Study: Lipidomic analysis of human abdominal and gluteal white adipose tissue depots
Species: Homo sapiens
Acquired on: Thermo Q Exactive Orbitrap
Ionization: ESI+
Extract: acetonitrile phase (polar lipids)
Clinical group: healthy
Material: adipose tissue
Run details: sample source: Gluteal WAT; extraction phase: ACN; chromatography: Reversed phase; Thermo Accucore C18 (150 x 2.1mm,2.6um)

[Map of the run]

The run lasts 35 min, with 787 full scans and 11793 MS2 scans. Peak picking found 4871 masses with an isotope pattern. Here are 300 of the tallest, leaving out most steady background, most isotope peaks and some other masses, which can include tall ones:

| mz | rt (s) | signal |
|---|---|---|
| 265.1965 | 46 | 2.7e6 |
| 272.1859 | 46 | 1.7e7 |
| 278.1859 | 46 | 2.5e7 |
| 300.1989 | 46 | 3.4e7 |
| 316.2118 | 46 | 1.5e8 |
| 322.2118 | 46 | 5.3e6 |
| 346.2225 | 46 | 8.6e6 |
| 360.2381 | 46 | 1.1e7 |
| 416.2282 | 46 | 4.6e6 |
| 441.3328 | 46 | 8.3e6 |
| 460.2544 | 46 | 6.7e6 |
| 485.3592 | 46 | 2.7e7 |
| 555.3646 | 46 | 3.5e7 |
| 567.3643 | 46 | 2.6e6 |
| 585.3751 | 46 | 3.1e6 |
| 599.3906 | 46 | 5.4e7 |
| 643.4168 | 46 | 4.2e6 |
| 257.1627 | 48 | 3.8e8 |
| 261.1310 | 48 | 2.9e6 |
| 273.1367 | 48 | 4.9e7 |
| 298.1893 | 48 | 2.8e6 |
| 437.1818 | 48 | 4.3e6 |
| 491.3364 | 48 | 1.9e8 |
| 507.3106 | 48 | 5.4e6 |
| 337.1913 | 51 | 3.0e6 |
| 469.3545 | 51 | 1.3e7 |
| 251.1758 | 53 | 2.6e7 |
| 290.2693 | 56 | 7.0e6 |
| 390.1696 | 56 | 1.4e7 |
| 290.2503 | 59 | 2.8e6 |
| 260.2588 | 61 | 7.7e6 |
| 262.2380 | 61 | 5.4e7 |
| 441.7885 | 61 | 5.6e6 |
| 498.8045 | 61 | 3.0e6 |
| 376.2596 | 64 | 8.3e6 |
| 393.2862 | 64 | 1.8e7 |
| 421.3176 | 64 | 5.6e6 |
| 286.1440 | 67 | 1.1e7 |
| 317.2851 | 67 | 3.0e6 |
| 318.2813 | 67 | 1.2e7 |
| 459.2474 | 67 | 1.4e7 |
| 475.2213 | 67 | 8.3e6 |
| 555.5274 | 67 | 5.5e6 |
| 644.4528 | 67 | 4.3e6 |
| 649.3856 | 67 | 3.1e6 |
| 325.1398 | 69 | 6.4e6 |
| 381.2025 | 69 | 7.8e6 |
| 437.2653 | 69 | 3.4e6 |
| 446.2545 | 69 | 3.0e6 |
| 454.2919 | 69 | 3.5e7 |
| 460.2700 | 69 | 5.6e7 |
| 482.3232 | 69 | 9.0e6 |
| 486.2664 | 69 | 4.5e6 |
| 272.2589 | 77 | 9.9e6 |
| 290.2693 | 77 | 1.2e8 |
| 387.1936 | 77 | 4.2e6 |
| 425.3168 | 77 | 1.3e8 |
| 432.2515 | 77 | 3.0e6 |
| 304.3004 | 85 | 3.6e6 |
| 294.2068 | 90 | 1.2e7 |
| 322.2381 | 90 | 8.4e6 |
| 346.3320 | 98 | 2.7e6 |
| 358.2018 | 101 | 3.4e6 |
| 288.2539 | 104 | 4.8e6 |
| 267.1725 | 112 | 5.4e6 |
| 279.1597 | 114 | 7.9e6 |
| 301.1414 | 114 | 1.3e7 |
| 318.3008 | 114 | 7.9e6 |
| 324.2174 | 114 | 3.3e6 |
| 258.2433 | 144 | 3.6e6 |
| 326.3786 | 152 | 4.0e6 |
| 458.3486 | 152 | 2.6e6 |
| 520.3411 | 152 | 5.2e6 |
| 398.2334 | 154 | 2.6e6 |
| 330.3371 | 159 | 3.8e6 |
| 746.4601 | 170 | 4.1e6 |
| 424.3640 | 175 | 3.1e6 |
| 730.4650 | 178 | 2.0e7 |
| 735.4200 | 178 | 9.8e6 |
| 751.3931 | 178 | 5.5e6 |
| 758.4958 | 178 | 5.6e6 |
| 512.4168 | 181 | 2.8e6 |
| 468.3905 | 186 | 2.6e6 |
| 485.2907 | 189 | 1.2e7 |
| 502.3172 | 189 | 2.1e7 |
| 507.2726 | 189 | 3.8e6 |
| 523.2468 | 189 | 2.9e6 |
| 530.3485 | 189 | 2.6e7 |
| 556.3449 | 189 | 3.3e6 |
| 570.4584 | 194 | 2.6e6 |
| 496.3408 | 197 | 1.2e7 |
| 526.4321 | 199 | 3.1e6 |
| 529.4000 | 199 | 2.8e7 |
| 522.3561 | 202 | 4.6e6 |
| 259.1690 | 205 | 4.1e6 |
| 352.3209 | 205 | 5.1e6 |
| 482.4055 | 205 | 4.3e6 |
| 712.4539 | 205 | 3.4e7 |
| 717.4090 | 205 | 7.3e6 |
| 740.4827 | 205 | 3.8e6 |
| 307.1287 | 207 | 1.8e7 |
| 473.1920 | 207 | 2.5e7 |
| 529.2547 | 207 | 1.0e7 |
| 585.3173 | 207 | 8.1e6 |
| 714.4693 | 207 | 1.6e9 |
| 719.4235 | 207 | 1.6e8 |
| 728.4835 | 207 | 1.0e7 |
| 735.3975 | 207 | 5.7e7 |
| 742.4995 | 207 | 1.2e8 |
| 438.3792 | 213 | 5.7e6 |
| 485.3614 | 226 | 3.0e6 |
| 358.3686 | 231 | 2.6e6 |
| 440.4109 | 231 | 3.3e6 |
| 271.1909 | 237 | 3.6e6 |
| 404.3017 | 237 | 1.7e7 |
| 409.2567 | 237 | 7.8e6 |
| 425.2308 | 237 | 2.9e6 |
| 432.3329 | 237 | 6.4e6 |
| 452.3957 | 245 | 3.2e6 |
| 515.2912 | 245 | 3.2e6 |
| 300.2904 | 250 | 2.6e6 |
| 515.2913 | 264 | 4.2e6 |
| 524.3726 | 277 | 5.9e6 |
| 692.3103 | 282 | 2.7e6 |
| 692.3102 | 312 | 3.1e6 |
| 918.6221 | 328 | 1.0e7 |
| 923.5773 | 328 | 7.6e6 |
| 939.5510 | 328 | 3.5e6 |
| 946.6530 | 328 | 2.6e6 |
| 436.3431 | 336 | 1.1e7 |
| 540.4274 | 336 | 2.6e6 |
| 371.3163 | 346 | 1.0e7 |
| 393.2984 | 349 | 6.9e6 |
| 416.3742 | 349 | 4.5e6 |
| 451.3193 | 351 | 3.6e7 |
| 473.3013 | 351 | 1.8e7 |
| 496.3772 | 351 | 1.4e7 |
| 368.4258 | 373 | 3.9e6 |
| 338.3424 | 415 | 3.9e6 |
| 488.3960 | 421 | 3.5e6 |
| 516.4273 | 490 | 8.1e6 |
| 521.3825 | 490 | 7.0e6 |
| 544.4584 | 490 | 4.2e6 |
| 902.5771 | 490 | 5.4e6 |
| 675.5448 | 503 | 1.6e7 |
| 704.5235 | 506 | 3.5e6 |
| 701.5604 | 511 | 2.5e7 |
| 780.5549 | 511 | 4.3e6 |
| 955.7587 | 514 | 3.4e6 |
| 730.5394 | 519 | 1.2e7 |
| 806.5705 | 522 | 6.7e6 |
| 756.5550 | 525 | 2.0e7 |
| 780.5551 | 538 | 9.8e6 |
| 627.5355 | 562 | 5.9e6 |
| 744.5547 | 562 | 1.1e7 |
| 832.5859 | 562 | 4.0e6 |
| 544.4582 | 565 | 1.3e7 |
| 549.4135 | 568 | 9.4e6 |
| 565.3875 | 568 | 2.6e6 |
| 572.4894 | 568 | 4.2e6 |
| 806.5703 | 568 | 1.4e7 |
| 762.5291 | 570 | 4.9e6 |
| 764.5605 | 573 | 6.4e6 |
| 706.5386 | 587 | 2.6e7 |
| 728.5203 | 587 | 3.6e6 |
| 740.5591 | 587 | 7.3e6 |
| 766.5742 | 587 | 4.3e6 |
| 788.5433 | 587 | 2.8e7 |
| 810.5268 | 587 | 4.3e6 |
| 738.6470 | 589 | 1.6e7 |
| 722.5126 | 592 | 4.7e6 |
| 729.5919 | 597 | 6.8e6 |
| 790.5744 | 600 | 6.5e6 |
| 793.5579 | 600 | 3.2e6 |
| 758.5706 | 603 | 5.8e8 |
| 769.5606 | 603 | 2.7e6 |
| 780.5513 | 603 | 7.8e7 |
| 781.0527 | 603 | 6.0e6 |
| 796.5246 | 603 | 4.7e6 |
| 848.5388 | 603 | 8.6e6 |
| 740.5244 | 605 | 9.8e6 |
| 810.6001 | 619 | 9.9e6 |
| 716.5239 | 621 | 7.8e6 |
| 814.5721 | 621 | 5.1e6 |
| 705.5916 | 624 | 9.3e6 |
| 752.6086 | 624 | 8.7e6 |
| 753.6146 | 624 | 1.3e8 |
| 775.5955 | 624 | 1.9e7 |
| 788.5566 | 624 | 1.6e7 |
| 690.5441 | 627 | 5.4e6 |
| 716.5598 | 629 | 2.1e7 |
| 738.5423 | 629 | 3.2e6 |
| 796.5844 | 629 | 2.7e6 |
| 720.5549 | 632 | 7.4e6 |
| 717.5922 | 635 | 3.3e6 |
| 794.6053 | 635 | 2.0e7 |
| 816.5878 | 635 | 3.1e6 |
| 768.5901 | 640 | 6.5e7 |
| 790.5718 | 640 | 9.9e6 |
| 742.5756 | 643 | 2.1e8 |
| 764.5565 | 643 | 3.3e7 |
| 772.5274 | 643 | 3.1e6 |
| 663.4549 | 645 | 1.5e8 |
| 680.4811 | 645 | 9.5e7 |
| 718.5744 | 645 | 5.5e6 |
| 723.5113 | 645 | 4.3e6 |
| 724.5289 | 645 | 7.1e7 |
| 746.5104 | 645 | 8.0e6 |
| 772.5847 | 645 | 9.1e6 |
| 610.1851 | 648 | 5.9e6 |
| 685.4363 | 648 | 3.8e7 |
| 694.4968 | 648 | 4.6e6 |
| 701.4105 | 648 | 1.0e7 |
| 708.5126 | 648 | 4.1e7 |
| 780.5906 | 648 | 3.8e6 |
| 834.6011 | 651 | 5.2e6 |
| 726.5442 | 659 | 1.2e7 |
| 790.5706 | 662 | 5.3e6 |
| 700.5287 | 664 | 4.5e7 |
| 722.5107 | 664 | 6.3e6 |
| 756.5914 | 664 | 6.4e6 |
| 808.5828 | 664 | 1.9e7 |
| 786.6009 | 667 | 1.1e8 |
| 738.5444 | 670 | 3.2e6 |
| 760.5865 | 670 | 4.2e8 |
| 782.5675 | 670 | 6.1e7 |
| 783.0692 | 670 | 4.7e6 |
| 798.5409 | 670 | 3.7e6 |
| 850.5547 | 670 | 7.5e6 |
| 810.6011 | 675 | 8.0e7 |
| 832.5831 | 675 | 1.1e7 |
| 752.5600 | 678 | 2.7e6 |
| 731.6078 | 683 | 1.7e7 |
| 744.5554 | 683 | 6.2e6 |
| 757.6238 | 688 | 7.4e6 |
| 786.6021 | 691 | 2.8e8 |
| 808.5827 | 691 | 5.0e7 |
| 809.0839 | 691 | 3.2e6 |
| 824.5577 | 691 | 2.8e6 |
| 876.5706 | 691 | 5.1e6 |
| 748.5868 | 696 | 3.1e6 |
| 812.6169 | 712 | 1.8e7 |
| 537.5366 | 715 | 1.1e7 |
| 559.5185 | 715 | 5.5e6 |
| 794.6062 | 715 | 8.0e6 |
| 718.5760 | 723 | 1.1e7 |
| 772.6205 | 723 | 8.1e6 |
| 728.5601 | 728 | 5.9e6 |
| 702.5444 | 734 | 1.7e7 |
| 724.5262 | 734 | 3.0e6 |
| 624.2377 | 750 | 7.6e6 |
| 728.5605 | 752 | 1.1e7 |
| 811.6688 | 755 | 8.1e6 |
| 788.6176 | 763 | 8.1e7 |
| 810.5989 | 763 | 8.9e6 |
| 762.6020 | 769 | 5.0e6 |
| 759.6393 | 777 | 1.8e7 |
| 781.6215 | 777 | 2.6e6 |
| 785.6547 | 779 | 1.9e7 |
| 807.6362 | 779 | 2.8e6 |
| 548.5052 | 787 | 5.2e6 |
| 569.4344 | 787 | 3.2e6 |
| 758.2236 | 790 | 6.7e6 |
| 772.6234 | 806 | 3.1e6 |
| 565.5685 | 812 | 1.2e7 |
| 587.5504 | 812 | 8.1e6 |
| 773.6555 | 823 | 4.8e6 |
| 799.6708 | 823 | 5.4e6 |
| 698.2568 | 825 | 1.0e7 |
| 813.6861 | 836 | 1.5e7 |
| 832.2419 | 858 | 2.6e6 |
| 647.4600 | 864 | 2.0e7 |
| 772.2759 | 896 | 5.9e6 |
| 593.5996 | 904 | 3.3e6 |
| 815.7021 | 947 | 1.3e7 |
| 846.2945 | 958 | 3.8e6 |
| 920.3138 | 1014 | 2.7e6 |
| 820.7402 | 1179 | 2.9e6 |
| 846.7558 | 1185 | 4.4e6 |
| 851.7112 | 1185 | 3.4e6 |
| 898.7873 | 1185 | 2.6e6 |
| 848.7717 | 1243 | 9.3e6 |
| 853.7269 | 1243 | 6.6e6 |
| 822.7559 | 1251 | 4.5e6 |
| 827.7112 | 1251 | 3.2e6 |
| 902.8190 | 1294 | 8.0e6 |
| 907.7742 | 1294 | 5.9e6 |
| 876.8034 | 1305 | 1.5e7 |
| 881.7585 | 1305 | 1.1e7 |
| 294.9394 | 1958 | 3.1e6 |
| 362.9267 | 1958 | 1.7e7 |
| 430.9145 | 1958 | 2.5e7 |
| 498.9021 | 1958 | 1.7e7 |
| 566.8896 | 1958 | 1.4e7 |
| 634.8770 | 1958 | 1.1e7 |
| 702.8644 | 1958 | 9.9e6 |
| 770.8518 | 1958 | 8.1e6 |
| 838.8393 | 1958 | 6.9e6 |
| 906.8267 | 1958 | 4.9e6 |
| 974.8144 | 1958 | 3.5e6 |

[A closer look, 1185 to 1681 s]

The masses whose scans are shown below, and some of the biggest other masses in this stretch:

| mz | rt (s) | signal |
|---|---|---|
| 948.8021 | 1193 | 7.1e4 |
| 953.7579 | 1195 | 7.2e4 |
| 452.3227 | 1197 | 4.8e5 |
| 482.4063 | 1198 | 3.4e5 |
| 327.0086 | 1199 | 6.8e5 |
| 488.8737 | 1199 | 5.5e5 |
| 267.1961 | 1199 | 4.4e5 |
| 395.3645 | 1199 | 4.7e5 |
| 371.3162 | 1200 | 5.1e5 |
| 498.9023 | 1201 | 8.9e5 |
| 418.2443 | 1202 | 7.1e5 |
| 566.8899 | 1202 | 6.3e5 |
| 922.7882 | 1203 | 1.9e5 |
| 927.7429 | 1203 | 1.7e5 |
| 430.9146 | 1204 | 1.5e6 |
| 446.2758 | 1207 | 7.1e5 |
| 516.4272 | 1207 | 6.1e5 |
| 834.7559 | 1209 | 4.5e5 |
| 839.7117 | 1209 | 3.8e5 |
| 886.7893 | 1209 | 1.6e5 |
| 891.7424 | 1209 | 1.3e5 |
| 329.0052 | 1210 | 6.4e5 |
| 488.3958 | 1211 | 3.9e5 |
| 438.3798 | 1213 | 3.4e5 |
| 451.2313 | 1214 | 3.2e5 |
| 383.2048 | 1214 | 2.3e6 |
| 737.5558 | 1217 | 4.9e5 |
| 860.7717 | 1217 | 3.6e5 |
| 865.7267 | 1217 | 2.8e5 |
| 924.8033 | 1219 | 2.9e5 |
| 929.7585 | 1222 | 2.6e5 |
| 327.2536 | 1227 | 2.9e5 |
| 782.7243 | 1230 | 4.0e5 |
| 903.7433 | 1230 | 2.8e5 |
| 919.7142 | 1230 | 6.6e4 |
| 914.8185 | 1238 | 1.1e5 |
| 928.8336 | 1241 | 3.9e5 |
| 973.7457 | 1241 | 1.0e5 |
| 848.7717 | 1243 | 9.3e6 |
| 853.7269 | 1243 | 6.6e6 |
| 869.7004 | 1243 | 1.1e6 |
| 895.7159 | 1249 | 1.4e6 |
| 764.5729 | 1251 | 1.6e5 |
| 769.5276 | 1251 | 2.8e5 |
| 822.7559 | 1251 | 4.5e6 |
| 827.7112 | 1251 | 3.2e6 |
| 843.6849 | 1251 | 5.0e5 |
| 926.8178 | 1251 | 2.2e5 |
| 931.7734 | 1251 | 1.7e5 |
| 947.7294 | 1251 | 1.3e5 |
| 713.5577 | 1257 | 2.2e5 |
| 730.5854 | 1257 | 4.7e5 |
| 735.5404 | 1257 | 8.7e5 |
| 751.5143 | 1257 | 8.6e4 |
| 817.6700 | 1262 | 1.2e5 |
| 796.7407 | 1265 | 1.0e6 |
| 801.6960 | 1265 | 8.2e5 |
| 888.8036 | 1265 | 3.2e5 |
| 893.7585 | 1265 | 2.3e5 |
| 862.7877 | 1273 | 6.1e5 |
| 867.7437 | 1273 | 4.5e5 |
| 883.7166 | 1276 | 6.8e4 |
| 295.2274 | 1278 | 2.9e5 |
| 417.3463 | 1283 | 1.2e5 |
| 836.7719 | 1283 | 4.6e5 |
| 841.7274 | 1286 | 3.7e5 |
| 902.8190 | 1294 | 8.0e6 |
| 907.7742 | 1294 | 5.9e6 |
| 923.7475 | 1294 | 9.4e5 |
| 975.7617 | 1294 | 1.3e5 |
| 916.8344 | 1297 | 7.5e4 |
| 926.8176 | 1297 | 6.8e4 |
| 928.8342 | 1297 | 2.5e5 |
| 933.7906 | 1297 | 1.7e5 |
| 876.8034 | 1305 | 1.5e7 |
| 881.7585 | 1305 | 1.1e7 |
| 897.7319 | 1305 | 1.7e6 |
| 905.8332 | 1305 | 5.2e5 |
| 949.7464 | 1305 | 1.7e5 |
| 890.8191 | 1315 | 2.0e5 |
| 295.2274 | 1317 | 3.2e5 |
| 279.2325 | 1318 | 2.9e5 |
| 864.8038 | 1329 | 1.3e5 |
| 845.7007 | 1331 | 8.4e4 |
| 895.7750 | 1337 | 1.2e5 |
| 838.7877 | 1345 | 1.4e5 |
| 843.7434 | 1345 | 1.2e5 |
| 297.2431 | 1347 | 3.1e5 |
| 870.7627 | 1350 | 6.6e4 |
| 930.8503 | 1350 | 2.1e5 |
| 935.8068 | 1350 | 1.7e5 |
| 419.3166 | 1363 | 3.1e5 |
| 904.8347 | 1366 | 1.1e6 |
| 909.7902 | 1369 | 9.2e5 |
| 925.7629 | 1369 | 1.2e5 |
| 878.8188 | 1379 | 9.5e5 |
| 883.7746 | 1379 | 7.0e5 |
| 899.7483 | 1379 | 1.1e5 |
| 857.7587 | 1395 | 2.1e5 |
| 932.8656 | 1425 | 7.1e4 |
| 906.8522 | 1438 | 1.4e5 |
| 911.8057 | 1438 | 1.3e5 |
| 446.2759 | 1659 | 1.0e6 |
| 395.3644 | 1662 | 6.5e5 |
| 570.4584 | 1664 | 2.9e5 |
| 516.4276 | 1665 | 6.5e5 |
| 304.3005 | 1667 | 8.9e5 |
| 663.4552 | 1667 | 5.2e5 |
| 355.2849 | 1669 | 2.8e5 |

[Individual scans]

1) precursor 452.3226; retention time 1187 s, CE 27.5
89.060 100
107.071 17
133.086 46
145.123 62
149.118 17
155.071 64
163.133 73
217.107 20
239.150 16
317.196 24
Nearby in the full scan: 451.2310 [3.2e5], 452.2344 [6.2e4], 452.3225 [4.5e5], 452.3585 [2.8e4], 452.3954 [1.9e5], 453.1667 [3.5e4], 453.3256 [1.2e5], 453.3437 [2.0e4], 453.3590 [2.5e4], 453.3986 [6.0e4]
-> [M+NH4]+ of C22H42O8, probably Bis[2-(2-butoxyethoxy)ethyl] hexandioate, CCCCOCCOCCOC(=O)CCCCC(=O)OCCOCCOCCCC. Estimated probability 0.72.
Fragment ions:
  89.060 = C4H9O2+
  107.071 = C4H11O3+
  133.086 = C6H13O3+
  145.123 = C8H17O2+
  149.118 = C7H17O3+
  155.071 = C8H11O3+
  163.133 = C8H19O3+
  217.107 = C10H17O5+
  239.150 = C10H23O6+
Candidates for C22H42O8 [M+NH4]+, with the chance of each:
  Bis[2-(2-butoxyethoxy)ethyl] hexandioate, CCCCOCCOCCOC(=O)CCCCC(=O)OCCOCCOCCCC: 0.72
  none of these: 0.28

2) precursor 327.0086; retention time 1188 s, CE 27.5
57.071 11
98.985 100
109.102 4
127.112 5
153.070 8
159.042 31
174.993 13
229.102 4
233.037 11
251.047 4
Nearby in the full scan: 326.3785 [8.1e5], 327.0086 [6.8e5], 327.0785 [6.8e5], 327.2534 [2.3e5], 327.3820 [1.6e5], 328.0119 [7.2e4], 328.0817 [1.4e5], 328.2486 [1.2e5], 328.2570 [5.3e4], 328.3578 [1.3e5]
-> Ion formula probably C9H19Cl3O4P+. The spectrum may be mixed.

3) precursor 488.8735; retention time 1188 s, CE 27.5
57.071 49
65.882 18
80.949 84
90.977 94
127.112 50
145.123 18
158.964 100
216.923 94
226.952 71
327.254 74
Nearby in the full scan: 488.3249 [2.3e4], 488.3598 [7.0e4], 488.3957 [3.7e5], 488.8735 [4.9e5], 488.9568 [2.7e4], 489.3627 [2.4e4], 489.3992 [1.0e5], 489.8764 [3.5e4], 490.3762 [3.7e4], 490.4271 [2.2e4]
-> Reads as inorganic or metal-containing ion. Estimated probability 0.80.

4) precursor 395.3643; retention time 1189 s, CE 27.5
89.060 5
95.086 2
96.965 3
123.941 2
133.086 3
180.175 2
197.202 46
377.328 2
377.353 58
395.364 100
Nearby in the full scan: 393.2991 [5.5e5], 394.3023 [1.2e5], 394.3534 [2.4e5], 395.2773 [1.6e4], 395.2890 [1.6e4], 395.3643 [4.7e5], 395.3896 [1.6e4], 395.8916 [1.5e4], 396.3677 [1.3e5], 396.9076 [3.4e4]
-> Ion formula probably C24H47N2O2+. Estimated probability 0.78.
Fragment ions:
  197.202 = C12H25N2+
  377.353 = C24H45N2O+
  395.364 = C24H47N2O2+ (precursor)

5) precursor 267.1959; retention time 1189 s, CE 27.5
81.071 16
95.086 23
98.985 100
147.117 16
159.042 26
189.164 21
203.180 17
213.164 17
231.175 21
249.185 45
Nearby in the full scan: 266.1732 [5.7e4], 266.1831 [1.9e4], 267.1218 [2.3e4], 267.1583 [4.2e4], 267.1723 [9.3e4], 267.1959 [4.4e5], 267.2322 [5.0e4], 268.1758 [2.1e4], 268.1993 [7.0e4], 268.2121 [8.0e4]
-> Ion formula C16H27O3+; adduct and structure open. Estimated probability 0.96.
Fragment ions:
  81.071 = C6H9+
  95.086 = C7H11+
  147.117 = C11H15+
  189.164 = C14H21+
  203.180 = C15H23+
  213.164 = C16H21+
  231.175 = C16H23O+
  249.185 = C16H25O2+

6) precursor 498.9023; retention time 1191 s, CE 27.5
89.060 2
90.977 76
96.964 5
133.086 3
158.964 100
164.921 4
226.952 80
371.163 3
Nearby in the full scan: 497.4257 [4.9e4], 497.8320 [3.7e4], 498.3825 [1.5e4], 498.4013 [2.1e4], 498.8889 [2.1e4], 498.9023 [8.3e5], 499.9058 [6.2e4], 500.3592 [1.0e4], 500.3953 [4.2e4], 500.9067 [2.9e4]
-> Reads as salt cluster ion. Estimated probability 0.96.

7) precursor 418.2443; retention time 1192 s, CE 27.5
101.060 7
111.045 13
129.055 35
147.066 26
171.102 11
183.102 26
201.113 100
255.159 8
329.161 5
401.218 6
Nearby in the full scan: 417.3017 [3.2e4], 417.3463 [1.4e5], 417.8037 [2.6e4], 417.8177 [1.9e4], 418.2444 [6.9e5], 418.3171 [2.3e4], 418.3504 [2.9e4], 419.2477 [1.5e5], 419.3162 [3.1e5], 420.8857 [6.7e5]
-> Ion formula C20H36NO8+; adduct and structure open. Estimated probability 1.00.
Fragment ions:
  101.060 = C5H9O2+
  111.045 = C6H7O2+
  129.055 = C6H9O3+
  147.066 = C6H11O4+
  171.102 = C9H15O3+
  183.102 = C10H15O3+
  201.113 = C10H17O4+
  255.159 = C14H23O4+
  329.161 = C16H25O7+
  401.218 = C20H33O8+

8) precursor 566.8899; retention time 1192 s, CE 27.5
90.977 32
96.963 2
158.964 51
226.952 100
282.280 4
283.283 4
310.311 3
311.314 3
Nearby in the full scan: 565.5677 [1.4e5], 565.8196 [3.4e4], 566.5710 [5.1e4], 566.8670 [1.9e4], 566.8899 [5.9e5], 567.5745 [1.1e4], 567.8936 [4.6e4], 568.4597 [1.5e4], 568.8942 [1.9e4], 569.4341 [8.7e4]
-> Reads as salt cluster ion. Estimated probability 0.82.

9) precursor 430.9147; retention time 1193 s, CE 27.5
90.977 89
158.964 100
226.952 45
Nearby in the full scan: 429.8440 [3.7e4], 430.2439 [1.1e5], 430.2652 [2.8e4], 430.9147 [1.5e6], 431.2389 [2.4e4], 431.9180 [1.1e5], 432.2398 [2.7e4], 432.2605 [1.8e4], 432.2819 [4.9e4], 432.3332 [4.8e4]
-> Reads as salt cluster ion. Estimated probability 0.84.

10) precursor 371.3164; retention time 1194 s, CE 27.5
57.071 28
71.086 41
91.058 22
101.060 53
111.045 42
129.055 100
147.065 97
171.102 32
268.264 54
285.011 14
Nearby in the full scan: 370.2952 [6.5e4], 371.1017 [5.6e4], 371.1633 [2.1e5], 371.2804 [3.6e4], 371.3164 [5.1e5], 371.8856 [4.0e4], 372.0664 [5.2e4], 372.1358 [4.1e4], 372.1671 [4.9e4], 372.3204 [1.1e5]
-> [M+H]+ of C22H42O4; best candidate, uncertain: Di(2-ethylhexyl) adipate, CCCCC(CC)COC(=O)CCCCC(=O)OCC(CC)CCCC. Estimated probability 0.68. Likely class: Fatty Acyls.
Fragment ions:
  57.071 = C4H9+
  71.086 = C5H11+
  101.060 = C5H9O2+
  111.045 = C6H7O2+
  129.055 = C6H9O3+
  147.065 = C6H11O4+
  171.102 = C9H15O3+
Candidates for C22H42O4 [M+H]+, with the chance of each:
  Di(2-ethylhexyl) adipate, CCCCC(CC)COC(=O)CCCCC(=O)OCC(CC)CCCC: 0.68
  Dioctyl adipate, CCCCCCCCOC(=O)CCCCC(=O)OCCCCCCCC: 0.08
  none of these: 0.24

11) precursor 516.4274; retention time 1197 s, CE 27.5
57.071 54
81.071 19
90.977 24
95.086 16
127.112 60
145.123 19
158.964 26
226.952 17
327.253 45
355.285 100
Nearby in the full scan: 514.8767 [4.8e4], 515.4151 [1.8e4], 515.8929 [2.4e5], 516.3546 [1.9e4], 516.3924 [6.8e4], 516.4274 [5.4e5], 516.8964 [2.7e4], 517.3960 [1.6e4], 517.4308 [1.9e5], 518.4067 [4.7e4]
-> C29H58NO6+; most likely C29H54O6 as [M+NH4]+. No structure assigned. Estimated probability 0.98. Likely class: Glycerolipids.
Fragment ions:
  57.071 = C4H9+
  81.071 = C6H9+
  95.086 = C7H11+
  127.112 = C8H15O+
  145.123 = C8H17O2+
  327.253 = C19H35O4+
  355.285 = C21H39O4+

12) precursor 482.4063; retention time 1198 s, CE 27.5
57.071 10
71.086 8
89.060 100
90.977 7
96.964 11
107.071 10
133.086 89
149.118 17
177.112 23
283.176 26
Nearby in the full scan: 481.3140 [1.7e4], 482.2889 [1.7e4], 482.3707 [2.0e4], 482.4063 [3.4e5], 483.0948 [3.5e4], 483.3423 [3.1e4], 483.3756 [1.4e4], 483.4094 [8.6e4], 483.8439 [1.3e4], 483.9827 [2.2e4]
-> C25H56NO7+; most likely C25H52O7 as [M+NH4]+. No structure assigned. Estimated probability 0.88. Likely class: Organooxygen compounds.
Fragment ions:
  57.071 = C4H9+
  71.086 = C5H11+
  107.071 = C4H11O3+
  149.118 = C7H17O3+
  283.176 = C12H27O7+
Candidates for C25H52O7 [M+NH4]+, with the chance of each:
  CCCCCCCCCCCCCOCCOCCOCCOCCOCCOCCO: 0.24
  CCCCCCCCCCCC(C)OCCOCCOCCOCCOCCOCCO (in silico): 0.08
  none of these: 0.68

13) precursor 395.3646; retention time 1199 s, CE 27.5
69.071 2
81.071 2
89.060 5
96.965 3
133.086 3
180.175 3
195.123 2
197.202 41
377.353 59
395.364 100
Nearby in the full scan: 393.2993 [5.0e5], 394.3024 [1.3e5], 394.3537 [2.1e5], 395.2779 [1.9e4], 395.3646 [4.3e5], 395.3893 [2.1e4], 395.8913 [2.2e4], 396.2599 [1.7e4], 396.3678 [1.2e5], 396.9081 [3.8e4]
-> Ion formula probably C24H47N2O2+. Estimated probability 0.78.
Fragment ions:
  69.071 = C5H9+
  180.175 = C12H22N+
  197.202 = C12H25N2+
  377.353 = C24H45N2O+
  395.364 = C24H47N2O2+ (precursor)

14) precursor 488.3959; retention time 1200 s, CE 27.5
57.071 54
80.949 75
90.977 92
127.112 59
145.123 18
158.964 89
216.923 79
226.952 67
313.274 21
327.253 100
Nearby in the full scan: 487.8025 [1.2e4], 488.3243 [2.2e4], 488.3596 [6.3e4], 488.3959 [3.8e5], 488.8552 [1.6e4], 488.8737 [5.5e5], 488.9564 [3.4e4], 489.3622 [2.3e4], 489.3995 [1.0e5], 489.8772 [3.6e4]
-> Ion formula probably C27H54NO6+. The spectrum may be mixed.

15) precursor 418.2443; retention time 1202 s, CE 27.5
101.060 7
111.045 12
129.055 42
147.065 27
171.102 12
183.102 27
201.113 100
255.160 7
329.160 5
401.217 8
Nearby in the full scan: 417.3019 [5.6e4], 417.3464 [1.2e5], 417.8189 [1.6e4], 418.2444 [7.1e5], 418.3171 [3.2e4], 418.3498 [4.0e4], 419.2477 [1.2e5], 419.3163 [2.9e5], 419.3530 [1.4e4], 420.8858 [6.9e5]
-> Ion formula C20H36NO8+; adduct and structure open. Estimated probability 1.00.
Fragment ions:
  101.060 = C5H9O2+
  111.045 = C6H7O2+
  129.055 = C6H9O3+
  147.065 = C6H11O4+
  171.102 = C9H15O3+
  183.102 = C10H15O3+
  201.113 = C10H17O4+
  255.160 = C14H23O4+
  329.160 = C16H25O7+
  401.217 = C20H33O8+

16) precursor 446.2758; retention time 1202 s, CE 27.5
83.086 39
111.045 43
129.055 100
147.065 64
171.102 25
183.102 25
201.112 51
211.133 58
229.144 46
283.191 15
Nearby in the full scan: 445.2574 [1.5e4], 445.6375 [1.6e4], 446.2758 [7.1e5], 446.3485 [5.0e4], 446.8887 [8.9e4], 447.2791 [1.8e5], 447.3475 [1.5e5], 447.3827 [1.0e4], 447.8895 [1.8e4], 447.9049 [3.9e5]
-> C22H40NO8+; most likely C22H36O8 as [M+NH4]+. No structure assigned. Estimated probability 0.92.
Fragment ions:
  83.086 = C6H11+
  111.045 = C6H7O2+
  129.055 = C6H9O3+
  147.065 = C6H11O4+
  171.102 = C9H15O3+
  183.102 = C10H15O3+
  201.112 = C10H17O4+
  211.133 = C12H19O3+
  229.144 = C12H21O4+
  283.191 = C16H27O4+
Candidates for C22H36O8 [M+NH4]+, with the chance of each:
  O=C1CCCCC(=O)OCCCCOC(=O)CCCCC(=O)OCCCCCCO1 (in silico): 0.09
  CC1(C)COC(=O)CCCCC(=O)OCC(C)(C)COC(=O)CCCCC(=O)OC1: 0.04
  O=C1CCCCCCC(=O)OCCCCOC(=O)CCCCC(=O)OCCCCO1 (in silico): 0.03
  none of these: 0.84

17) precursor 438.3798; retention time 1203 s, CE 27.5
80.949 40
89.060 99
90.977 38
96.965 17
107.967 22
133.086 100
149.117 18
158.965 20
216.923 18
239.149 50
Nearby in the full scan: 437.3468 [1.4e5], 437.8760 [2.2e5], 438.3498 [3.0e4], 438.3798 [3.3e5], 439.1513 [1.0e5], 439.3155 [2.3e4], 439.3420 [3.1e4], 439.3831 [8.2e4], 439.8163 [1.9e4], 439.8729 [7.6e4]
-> C23H52NO6+; most likely C23H48O6 as [M+NH4]+. No structure assigned. Estimated probability 0.91. Likely class: Organooxygen compounds.
Fragment ions:
  149.117 = C7H17O3+
  239.149 = C10H23O6+

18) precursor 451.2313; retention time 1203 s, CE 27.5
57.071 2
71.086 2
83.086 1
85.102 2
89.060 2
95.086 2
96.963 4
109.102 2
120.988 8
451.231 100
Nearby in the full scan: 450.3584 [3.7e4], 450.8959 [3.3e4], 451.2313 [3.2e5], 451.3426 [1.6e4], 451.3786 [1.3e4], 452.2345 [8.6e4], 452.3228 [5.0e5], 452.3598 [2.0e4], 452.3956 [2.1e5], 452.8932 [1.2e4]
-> C22H36NaO8+; most likely C22H36O8 as [M+Na]+. No structure assigned. This ion alone may not settle the call. Estimated probability 0.86.
Fragment ions:
  57.071 = C4H9+
  71.086 = C5H11+
  83.086 = C6H11+
  85.102 = C6H13+
  89.060 = C4H9O2+
  95.086 = C7H11+
  109.102 = C8H13+
  451.231 = C22H36NaO8+ (precursor)

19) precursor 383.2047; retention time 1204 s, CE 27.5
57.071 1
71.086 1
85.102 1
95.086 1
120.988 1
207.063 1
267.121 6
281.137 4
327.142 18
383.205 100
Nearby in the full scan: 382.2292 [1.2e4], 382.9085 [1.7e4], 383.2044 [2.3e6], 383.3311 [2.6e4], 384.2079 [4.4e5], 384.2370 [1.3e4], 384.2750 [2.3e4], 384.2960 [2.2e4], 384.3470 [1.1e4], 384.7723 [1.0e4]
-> [M+Na]+ of C18H32O7, probably Tributyl citrate, CCCCOC(=O)CC(O)(CC(=O)OCCCC)C(=O)OCCCC. Estimated probability 0.89. Likely class: Carboxylic acids and derivatives.
Fragment ions:
  57.071 = C4H9+
  71.086 = C5H11+
  85.102 = C6H13+
  95.086 = C7H11+
  207.063 = C9H12NaO4+
  267.121 = C12H20NaO5+
  281.137 = C13H22NaO5+
  327.142 = C14H24NaO7+
  383.205 = C18H32NaO7+ (precursor)
Candidates for C18H32O7 [M+Na]+, with the chance of each:
  Tributyl citrate, CCCCOC(=O)CC(O)(CC(=O)OCCCC)C(=O)OCCCC: 0.89
  tris(2-methylpropyl) 2-hydroxypropane-1,2,3-tricarboxylate, CC(C)COC(=O)CC(O)(CC(=O)OCC(C)C)C(=O)OCC(C)C: 0.06
  none of these: 0.05

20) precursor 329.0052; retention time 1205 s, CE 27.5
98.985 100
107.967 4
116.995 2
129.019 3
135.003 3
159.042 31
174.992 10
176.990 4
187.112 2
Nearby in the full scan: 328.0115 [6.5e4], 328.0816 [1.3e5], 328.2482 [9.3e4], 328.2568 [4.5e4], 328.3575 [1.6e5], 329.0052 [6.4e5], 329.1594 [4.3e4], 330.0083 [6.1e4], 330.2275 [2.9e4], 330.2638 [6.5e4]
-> Ion formula probably C9H19Cl3O4P+. What was isolated is the M+2 isotope of that ion.

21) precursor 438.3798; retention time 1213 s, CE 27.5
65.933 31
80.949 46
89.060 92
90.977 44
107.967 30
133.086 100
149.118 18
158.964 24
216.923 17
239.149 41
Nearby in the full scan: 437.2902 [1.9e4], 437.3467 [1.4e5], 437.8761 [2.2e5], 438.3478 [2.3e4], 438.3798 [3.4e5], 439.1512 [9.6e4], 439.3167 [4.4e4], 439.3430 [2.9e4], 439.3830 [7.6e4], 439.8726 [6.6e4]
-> C23H52NO6+; most likely C23H48O6 as [M+NH4]+. No structure assigned. Estimated probability 0.90. Likely class: Organooxygen compounds.
Fragment ions:
  149.118 = C7H17O3+
  239.149 = C10H23O6+

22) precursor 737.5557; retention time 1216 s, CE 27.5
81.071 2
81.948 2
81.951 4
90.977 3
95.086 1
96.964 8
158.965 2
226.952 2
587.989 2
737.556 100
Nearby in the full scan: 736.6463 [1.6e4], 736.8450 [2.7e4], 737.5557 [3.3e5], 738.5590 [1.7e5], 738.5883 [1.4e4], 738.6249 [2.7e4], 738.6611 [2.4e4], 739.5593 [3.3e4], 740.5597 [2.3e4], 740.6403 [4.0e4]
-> Low-mass fragments fit 95.086 C7H11+, 81.071 C6H9+. No formula scored well. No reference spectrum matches.

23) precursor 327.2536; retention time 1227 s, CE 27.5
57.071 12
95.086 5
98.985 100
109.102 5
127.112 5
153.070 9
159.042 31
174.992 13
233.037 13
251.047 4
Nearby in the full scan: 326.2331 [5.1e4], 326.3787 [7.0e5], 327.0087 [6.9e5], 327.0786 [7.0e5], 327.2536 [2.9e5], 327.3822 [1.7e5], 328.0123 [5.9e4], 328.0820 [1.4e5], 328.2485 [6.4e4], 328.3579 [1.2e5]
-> Ion formula C19H35O4+; adduct and structure open. Possibly formed in the source. The spectrum may be mixed.

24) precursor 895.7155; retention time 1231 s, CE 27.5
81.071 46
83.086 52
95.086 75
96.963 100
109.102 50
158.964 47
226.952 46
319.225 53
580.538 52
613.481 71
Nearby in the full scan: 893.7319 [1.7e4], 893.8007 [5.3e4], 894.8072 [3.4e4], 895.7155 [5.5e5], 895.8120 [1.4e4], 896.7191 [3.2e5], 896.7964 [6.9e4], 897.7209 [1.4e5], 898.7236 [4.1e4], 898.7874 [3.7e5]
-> Ion formula probably C55H100KO6+. This ion alone may not settle the call.

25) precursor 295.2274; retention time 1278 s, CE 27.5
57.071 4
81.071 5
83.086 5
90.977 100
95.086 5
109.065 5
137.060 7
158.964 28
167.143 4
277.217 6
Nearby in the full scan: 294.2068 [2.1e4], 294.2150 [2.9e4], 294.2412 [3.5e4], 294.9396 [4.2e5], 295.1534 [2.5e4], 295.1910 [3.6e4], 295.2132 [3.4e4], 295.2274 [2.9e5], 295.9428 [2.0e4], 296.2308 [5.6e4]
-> C18H31O3+; most likely C18H30O3 as [M+H]+. No structure assigned. Some main peaks are unassigned, so the spectrum may be mixed. The spectrum may be mixed.

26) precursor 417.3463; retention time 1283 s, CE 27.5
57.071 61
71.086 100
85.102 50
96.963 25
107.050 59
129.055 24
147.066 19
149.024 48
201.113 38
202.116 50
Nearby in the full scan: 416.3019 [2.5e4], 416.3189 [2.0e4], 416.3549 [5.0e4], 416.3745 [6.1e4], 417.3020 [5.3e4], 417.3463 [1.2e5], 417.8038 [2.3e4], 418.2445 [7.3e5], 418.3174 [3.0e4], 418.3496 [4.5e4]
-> Ion formula probably C24H46N2NaO2+. This ion alone may not settle the call. Estimated probability 0.76. The spectrum may be mixed.
Fragment ions:
  57.071 = C4H9+
  71.086 = C5H11+
  85.102 = C6H13+
  107.050 = C7H7O+

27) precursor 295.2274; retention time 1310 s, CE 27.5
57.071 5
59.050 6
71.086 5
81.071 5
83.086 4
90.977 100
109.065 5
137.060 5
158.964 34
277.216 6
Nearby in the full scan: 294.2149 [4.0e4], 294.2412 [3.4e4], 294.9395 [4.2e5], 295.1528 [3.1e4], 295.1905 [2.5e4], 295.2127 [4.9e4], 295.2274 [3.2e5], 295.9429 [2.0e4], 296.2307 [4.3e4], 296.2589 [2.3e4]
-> C18H31O3+; most likely C18H30O3 as [M+H]+. No structure assigned. Some main peaks are unassigned, so the spectrum may be mixed. The spectrum may be mixed.

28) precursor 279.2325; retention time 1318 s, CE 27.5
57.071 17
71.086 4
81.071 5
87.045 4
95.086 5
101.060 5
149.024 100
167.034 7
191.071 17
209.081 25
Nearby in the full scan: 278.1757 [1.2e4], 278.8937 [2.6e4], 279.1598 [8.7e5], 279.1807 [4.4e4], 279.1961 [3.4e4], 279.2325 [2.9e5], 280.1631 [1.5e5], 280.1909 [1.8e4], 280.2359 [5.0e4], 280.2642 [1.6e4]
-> Ion formula C18H31O2+; adduct and structure open. This ion alone may not settle the call. Some main peaks are unassigned, so the spectrum may be mixed. The spectrum may be mixed.

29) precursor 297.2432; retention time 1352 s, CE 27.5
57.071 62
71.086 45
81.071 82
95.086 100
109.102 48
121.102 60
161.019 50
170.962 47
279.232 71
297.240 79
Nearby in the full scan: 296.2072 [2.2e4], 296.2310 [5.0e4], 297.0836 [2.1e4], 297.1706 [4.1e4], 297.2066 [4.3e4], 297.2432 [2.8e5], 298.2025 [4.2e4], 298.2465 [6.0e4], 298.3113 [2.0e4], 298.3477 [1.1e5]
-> Low-mass fragments fit 121.102 C9H13+, 109.102 C8H13+, 95.086 C7H11+, 81.071 C6H9+. No formula scored well. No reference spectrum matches.

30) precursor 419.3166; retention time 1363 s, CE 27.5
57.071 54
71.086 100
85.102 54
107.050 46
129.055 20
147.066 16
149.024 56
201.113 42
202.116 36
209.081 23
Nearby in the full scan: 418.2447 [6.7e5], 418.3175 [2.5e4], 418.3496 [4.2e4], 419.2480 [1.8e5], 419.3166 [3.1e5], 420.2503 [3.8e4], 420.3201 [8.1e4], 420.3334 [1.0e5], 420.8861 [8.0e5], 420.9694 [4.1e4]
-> Low-mass fragments fit 147.066 C6H11O4+, 129.055 C6H9O3+, 107.050 C7H7O+, 85.102 C6H13+. No formula scored well. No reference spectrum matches.

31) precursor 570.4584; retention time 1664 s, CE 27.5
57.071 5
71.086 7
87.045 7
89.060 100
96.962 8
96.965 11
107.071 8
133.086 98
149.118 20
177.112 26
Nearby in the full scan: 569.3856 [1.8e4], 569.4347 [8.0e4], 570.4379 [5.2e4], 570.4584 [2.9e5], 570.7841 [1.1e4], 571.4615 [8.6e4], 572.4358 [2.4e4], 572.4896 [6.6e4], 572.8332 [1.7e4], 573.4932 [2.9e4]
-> C29H64NO9+; most likely C29H60O9 as [M+NH4]+. No structure assigned. Estimated probability 0.93. Likely class: Organooxygen compounds.
Fragment ions:
  57.071 = C4H9+
  71.086 = C5H11+
  87.045 = C4H7O2+
  89.060 = C4H9O2+
  107.071 = C4H11O3+
  133.086 = C6H13O3+
  149.118 = C7H17O3+
  177.112 = C8H17O4+
Candidates for C29H60O9 [M+NH4]+, with the chance of each:
  CCCCCCCCCCCCCOCCOCCOCCOCCOCCOCCOCCOCCO: 0.12
  CCCCCCCCCCCC(C)OCCOCCOCCOCCOCCOCCOCCOCCO: 0.10
  CCCCCCCCCCOCCOCCOCCOCCOCCOCCOCCOCCOC(C)C: 0.05
  CC(C)CCCCCCCCCCOCCOCCOCCOCCOCCOCCOCCOCCO: 0.03
  none of these: 0.70

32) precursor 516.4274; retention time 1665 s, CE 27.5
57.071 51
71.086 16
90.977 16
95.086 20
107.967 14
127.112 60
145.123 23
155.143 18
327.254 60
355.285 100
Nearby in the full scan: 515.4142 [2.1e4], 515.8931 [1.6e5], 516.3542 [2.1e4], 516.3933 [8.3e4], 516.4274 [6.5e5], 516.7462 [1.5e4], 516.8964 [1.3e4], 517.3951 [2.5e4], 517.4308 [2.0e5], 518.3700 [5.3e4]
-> C29H58NO6+; most likely C29H54O6 as [M+NH4]+. No structure assigned. Estimated probability 0.98. Likely class: Glycerolipids.
Fragment ions:
  57.071 = C4H9+
  71.086 = C5H11+
  95.086 = C7H11+
  127.112 = C8H15O+
  145.123 = C8H17O2+
  155.143 = C10H19O+
  327.254 = C19H35O4+
  355.285 = C21H39O4+

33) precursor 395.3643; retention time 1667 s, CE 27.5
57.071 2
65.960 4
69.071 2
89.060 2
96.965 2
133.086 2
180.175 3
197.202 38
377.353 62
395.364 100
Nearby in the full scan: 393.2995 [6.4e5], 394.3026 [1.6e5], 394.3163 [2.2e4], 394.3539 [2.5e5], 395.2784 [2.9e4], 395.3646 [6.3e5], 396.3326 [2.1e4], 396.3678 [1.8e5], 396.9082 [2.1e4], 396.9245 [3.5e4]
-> Ion formula probably C24H47N2O2+. Estimated probability 0.78.
Fragment ions:
  180.175 = C12H22N+
  197.202 = C12H25N2+
  377.353 = C24H45N2O+
  395.364 = C24H47N2O2+ (precursor)

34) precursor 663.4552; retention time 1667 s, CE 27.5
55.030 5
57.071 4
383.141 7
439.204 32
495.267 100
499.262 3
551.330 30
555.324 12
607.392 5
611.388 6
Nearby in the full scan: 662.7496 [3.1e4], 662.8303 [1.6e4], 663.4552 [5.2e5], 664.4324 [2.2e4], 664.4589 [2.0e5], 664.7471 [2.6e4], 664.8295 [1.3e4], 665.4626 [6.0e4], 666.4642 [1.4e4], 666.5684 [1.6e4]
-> [M+H]+ of Tris(2,4-di-tert-butylphenyl)phosphate (C42H63O4P); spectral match. CC(C)(C)c1ccc(OP(=O)(Oc2ccc(C(C)(C)C)cc2C(C)(C)C)Oc2ccc(C(C)(C)C)cc2C(C)(C)C)c(C(C)(C)C)c1 Isomers are not excluded. (Organic acids and derivatives / Organic phosphoric acids and derivatives).
Fragment ions:
  439.204 = C26H32O4P+
  495.267 = C30H40O4P+
  551.330 = C34H48O4P+
  607.392 = C38H56O4P+

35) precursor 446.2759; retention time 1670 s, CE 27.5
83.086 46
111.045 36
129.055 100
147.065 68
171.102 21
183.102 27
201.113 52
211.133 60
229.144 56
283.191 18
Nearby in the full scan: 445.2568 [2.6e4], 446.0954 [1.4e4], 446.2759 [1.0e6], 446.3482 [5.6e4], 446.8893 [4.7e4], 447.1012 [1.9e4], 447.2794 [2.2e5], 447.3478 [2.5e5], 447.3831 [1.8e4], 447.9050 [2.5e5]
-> C22H40NO8+; most likely C22H36O8 as [M+NH4]+. No structure assigned. Estimated probability 0.92.
Fragment ions:
  83.086 = C6H11+
  111.045 = C6H7O2+
  129.055 = C6H9O3+
  147.065 = C6H11O4+
  171.102 = C9H15O3+
  183.102 = C10H15O3+
  201.113 = C10H17O4+
  211.133 = C12H19O3+
  229.144 = C12H21O4+
  283.191 = C16H27O4+
Candidates for C22H36O8 [M+NH4]+, with the chance of each:
  O=C1CCCCC(=O)OCCCCOC(=O)CCCCC(=O)OCCCCCCO1 (in silico): 0.09
  CC1(C)COC(=O)CCCCC(=O)OCC(C)(C)COC(=O)CCCCC(=O)OC1: 0.04
  O=C1CCCCCCC(=O)OCCCCOC(=O)CCCCC(=O)OCCCCO1 (in silico): 0.03
  none of these: 0.84

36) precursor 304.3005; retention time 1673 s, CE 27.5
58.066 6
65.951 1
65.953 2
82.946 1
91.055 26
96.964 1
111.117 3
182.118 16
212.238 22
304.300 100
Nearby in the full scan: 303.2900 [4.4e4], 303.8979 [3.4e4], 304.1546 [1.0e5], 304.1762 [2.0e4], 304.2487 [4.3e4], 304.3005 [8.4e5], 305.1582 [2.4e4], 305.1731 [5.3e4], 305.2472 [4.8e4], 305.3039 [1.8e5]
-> [M]+ of C21H38N: Benzododecinium, CCCCCCCCCCCC[N+](C)(C)Cc1ccccc1, or an isomer much like it. Estimated probability 0.99. Likely class: Benzene and substituted derivatives.
Fragment ions:
  58.066 = C3H8N+
  91.055 = C7H7+
  111.117 = C8H15+
  212.238 = C14H30N+
  304.300 = C21H38N+ (precursor)

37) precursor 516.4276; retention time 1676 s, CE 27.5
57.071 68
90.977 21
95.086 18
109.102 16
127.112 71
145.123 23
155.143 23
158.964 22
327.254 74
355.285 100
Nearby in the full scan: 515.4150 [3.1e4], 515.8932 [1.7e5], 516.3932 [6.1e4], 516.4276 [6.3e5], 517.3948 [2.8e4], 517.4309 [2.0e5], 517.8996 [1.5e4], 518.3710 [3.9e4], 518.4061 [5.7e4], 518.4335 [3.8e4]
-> C29H58NO6+; most likely C29H54O6 as [M+NH4]+. No structure assigned. Estimated probability 0.98. Likely class: Glycerolipids.
Fragment ions:
  57.071 = C4H9+
  95.086 = C7H11+
  109.102 = C8H13+
  127.112 = C8H15O+
  145.123 = C8H17O2+
  155.143 = C10H19O+
  327.254 = C19H35O4+
  355.285 = C21H39O4+

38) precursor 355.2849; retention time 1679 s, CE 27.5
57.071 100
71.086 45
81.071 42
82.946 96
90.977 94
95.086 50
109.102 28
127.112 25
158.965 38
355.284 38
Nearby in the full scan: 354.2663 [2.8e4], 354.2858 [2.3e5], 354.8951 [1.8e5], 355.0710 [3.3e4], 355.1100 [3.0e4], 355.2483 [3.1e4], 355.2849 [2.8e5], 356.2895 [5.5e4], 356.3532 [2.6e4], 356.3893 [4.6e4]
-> Ion formula C21H39O4+; adduct and structure open. Possibly formed in the source. Estimated probability 0.96.
Fragment ions:
  57.071 = C4H9+
  71.086 = C5H11+
  81.071 = C6H9+
  95.086 = C7H11+
  109.102 = C8H13+
  127.112 = C8H15O+
  355.284 = C21H39O4+ (precursor)

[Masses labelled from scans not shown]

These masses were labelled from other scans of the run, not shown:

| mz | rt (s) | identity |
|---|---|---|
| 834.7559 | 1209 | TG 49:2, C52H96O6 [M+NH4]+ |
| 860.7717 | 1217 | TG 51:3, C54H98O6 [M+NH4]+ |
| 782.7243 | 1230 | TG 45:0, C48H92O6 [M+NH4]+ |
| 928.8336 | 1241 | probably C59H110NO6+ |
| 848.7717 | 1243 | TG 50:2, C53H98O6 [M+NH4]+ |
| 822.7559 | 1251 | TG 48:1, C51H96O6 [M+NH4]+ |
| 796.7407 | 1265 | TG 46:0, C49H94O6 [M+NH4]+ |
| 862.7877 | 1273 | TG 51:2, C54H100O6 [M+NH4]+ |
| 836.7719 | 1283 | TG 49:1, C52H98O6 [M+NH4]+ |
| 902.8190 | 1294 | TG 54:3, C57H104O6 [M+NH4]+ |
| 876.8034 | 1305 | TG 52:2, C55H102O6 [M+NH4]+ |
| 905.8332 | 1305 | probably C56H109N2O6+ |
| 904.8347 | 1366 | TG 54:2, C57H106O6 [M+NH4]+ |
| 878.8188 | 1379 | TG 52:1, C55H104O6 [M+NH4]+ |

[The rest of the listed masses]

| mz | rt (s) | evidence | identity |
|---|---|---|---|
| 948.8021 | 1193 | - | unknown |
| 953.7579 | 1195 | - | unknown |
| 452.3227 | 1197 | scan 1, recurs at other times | likely Bis[2-(2-butoxyethoxy)ethyl] hexandioate, C22H42O8 [M+NH4]+, usually a lab contaminant (perhaps background, or a peak's tail) |
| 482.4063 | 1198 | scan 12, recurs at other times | probably C25H52O7 [M+NH4]+ (perhaps background, or a peak's tail) |
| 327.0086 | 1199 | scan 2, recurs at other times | tentatively C9H19Cl3O4P+ (the spectrum may be mixed) (perhaps background, or a peak's tail) |
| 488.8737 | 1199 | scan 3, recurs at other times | probably an inorganic or metal-containing ion (perhaps background, or a peak's tail) |
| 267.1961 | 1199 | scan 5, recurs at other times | C16H27O3+ (perhaps background, or a peak's tail) |
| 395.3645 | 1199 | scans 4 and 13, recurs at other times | tentatively C24H47N2O2+ (perhaps background, or a peak's tail) |
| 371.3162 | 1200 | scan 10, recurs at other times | tentatively Di(2-ethylhexyl) adipate, C22H42O4 [M+H]+, usually a lab contaminant (perhaps background, or a peak's tail) |
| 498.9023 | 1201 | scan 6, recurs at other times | probably a salt cluster ion (perhaps background, or a peak's tail) |
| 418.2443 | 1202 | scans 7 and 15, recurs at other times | C20H36NO8+ (perhaps background, or a peak's tail) |
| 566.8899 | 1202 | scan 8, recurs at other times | probably a salt cluster ion (perhaps background, or a peak's tail) |
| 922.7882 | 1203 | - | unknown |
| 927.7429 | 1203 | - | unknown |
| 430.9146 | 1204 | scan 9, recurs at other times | probably a salt cluster ion (perhaps background, or a peak's tail) |
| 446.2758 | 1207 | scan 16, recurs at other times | probably C22H36O8 [M+NH4]+ (perhaps background, or a peak's tail) |
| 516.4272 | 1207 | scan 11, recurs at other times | probably C29H54O6 [M+NH4]+ (perhaps background, or a peak's tail) |
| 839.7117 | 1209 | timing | probably [M+Na]+ of the molecule that gives 834.7559 (TG 49:2) |
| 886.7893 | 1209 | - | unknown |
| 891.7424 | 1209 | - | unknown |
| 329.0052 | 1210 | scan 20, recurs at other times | perhaps an isotope peak of C9H19Cl3O4P+ (perhaps background, or a peak's tail) |
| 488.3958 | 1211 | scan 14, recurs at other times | tentatively C27H54NO6+ (the spectrum may be mixed) (perhaps background, or a peak's tail) |
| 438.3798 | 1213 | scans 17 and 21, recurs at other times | probably C23H48O6 [M+NH4]+ (perhaps background, or a peak's tail) |
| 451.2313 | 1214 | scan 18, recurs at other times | probably C22H36O8 [M+Na]+ (perhaps background, or a peak's tail) |
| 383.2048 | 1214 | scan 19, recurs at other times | likely Tributyl citrate, C18H32O7 [M+Na]+, usually a lab contaminant (perhaps background, or a peak's tail) |
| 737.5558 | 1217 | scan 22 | unknown |
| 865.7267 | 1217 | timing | probably [M+Na]+ of the molecule that gives 860.7717 (TG 51:3) |
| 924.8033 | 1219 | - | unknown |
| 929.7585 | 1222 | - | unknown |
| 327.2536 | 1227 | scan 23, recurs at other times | probably C19H35O4+ (the spectrum may be mixed) (perhaps background, or a peak's tail) |
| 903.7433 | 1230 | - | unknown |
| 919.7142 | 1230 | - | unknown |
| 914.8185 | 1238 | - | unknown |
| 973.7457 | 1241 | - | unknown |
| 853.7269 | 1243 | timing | probably [M+Na]+ of the molecule that gives 848.7717 (TG 50:2) |
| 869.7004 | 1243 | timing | probably [M+K]+ of the molecule that gives 848.7717 (TG 50:2) |
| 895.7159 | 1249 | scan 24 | tentatively C55H100KO6+ |
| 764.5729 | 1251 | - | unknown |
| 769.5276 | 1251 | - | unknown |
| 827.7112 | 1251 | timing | probably [M+Na]+ of the molecule that gives 822.7559 (TG 48:1) |
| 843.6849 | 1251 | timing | probably [M+K]+ of the molecule that gives 822.7559 (TG 48:1) |
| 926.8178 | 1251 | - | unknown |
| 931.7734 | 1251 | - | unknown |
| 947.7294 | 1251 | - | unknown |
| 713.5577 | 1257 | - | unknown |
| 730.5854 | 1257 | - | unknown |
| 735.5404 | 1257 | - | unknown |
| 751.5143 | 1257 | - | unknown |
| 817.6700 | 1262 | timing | probably [M+K]+ of the molecule that gives 796.7407 (TG 46:0) |
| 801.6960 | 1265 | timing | probably [M+Na]+ of the molecule that gives 796.7407 (TG 46:0) |
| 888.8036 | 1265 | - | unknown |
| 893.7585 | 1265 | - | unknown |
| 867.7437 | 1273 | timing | probably [M+Na]+ of the molecule that gives 862.7877 (TG 51:2) |
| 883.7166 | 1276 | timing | probably [M+K]+ of the molecule that gives 862.7877 (TG 51:2) |
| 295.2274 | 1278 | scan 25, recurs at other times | probably C18H30O3 [M+H]+ (the spectrum may be mixed) (perhaps background, or a peak's tail) |
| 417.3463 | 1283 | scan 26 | tentatively C24H46N2NaO2+ (the spectrum may be mixed) |
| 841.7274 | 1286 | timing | probably [M+Na]+ of the molecule that gives 836.7719 (TG 49:1) |
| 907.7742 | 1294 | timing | probably [M+Na]+ of the molecule that gives 902.8190 (TG 54:3) |
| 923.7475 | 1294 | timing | probably [M+K]+ of the molecule that gives 902.8190 (TG 54:3) |
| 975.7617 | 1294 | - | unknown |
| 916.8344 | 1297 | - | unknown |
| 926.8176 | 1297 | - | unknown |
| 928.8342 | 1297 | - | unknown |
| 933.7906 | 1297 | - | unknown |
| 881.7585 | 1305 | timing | probably [M+Na]+ of the molecule that gives 876.8034 (TG 52:2) |
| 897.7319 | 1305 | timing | probably [M+K]+ of the molecule that gives 876.8034 (TG 52:2) |
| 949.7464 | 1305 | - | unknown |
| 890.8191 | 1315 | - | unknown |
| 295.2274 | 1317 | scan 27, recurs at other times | probably C18H30O3 [M+H]+ (the spectrum may be mixed) (perhaps background, or a peak's tail) |
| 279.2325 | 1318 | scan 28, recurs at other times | probably C18H31O2+ (the spectrum may be mixed) (perhaps background, or a peak's tail) |
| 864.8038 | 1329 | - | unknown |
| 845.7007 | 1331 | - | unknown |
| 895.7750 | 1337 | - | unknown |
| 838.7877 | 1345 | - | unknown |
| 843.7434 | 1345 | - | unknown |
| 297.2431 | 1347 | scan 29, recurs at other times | unknown (perhaps background, or a peak's tail) |
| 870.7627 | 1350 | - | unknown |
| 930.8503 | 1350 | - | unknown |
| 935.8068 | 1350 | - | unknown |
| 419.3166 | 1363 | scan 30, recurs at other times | unknown (perhaps background, or a peak's tail) |
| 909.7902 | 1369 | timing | probably [M+Na]+ of the molecule that gives 904.8347 (TG 54:2) |
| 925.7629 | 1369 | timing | probably [M+K]+ of the molecule that gives 904.8347 (TG 54:2) |
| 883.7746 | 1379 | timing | probably [M+Na]+ of the molecule that gives 878.8188 (TG 52:1) |
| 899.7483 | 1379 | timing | probably [M+K]+ of the molecule that gives 878.8188 (TG 52:1) |
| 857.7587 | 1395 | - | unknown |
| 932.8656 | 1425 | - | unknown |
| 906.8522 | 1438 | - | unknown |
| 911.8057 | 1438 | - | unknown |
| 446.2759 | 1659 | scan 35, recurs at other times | probably C22H36O8 [M+NH4]+ (perhaps background, or a peak's tail) |
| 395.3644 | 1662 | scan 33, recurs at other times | tentatively C24H47N2O2+ (perhaps background, or a peak's tail) |
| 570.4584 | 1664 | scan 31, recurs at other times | probably C29H60O9 [M+NH4]+ (perhaps background, or a peak's tail) |
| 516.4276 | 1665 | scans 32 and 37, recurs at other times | probably C29H54O6 [M+NH4]+ (perhaps background, or a peak's tail) |
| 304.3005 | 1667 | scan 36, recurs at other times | Benzododecinium or an isomer, C21H38N [M]+, usually a lab contaminant (perhaps background, or a peak's tail) |
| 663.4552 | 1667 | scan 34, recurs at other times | putatively Tris(2,4-di-tert-butylphenyl)phosphate, C42H63O4P [M+H]+, usually a lab contaminant (perhaps background, or a peak's tail) |
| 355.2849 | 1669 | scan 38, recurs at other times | probably C21H39O4+ (perhaps background, or a peak's tail) |

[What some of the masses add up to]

- At 1209 s, 2 masses probably come from one molecule, TG 49:2 (C52H96O6): 834.7559 [M+NH4]+ and 839.7117 [M+Na]+.
- At 1217 s, 2 masses probably come from one molecule, TG 51:3 (C54H98O6): 860.7717 [M+NH4]+ and 865.7267 [M+Na]+.
- At 1243 s, 3 masses probably come from one molecule, TG 50:2 (C53H98O6): 848.7717 [M+NH4]+, 853.7269 [M+Na]+ and 869.7004 [M+K]+.
- At 1251 s, 3 masses probably come from one molecule, TG 48:1 (C51H96O6): 822.7559 [M+NH4]+, 827.7112 [M+Na]+ and 843.6849 [M+K]+.
- At 1265 s, 3 masses probably come from one molecule, TG 46:0 (C49H94O6): 796.7407 [M+NH4]+, 801.6960 [M+Na]+ and 817.6700 [M+K]+.
- At 1273 s, 3 masses probably come from one molecule, TG 51:2 (C54H100O6): 862.7877 [M+NH4]+, 867.7437 [M+Na]+ and 883.7166 [M+K]+.
- At 1283 s, 2 masses probably come from one molecule, TG 49:1 (C52H98O6): 836.7719 [M+NH4]+ and 841.7274 [M+Na]+.
- At 1294 s, 3 masses probably come from one molecule, TG 54:3 (C57H104O6): 902.8190 [M+NH4]+, 907.7742 [M+Na]+ and 923.7475 [M+K]+.
- At 1305 s, 3 masses probably come from one molecule, TG 52:2 (C55H102O6): 876.8034 [M+NH4]+, 881.7585 [M+Na]+ and 897.7319 [M+K]+.
- At 1366 s, 3 masses probably come from one molecule, TG 54:2 (C57H106O6): 904.8347 [M+NH4]+, 909.7902 [M+Na]+ and 925.7629 [M+K]+.
- At 1379 s, 3 masses probably come from one molecule, TG 52:1 (C55H104O6): 878.8188 [M+NH4]+, 883.7746 [M+Na]+ and 899.7483 [M+K]+.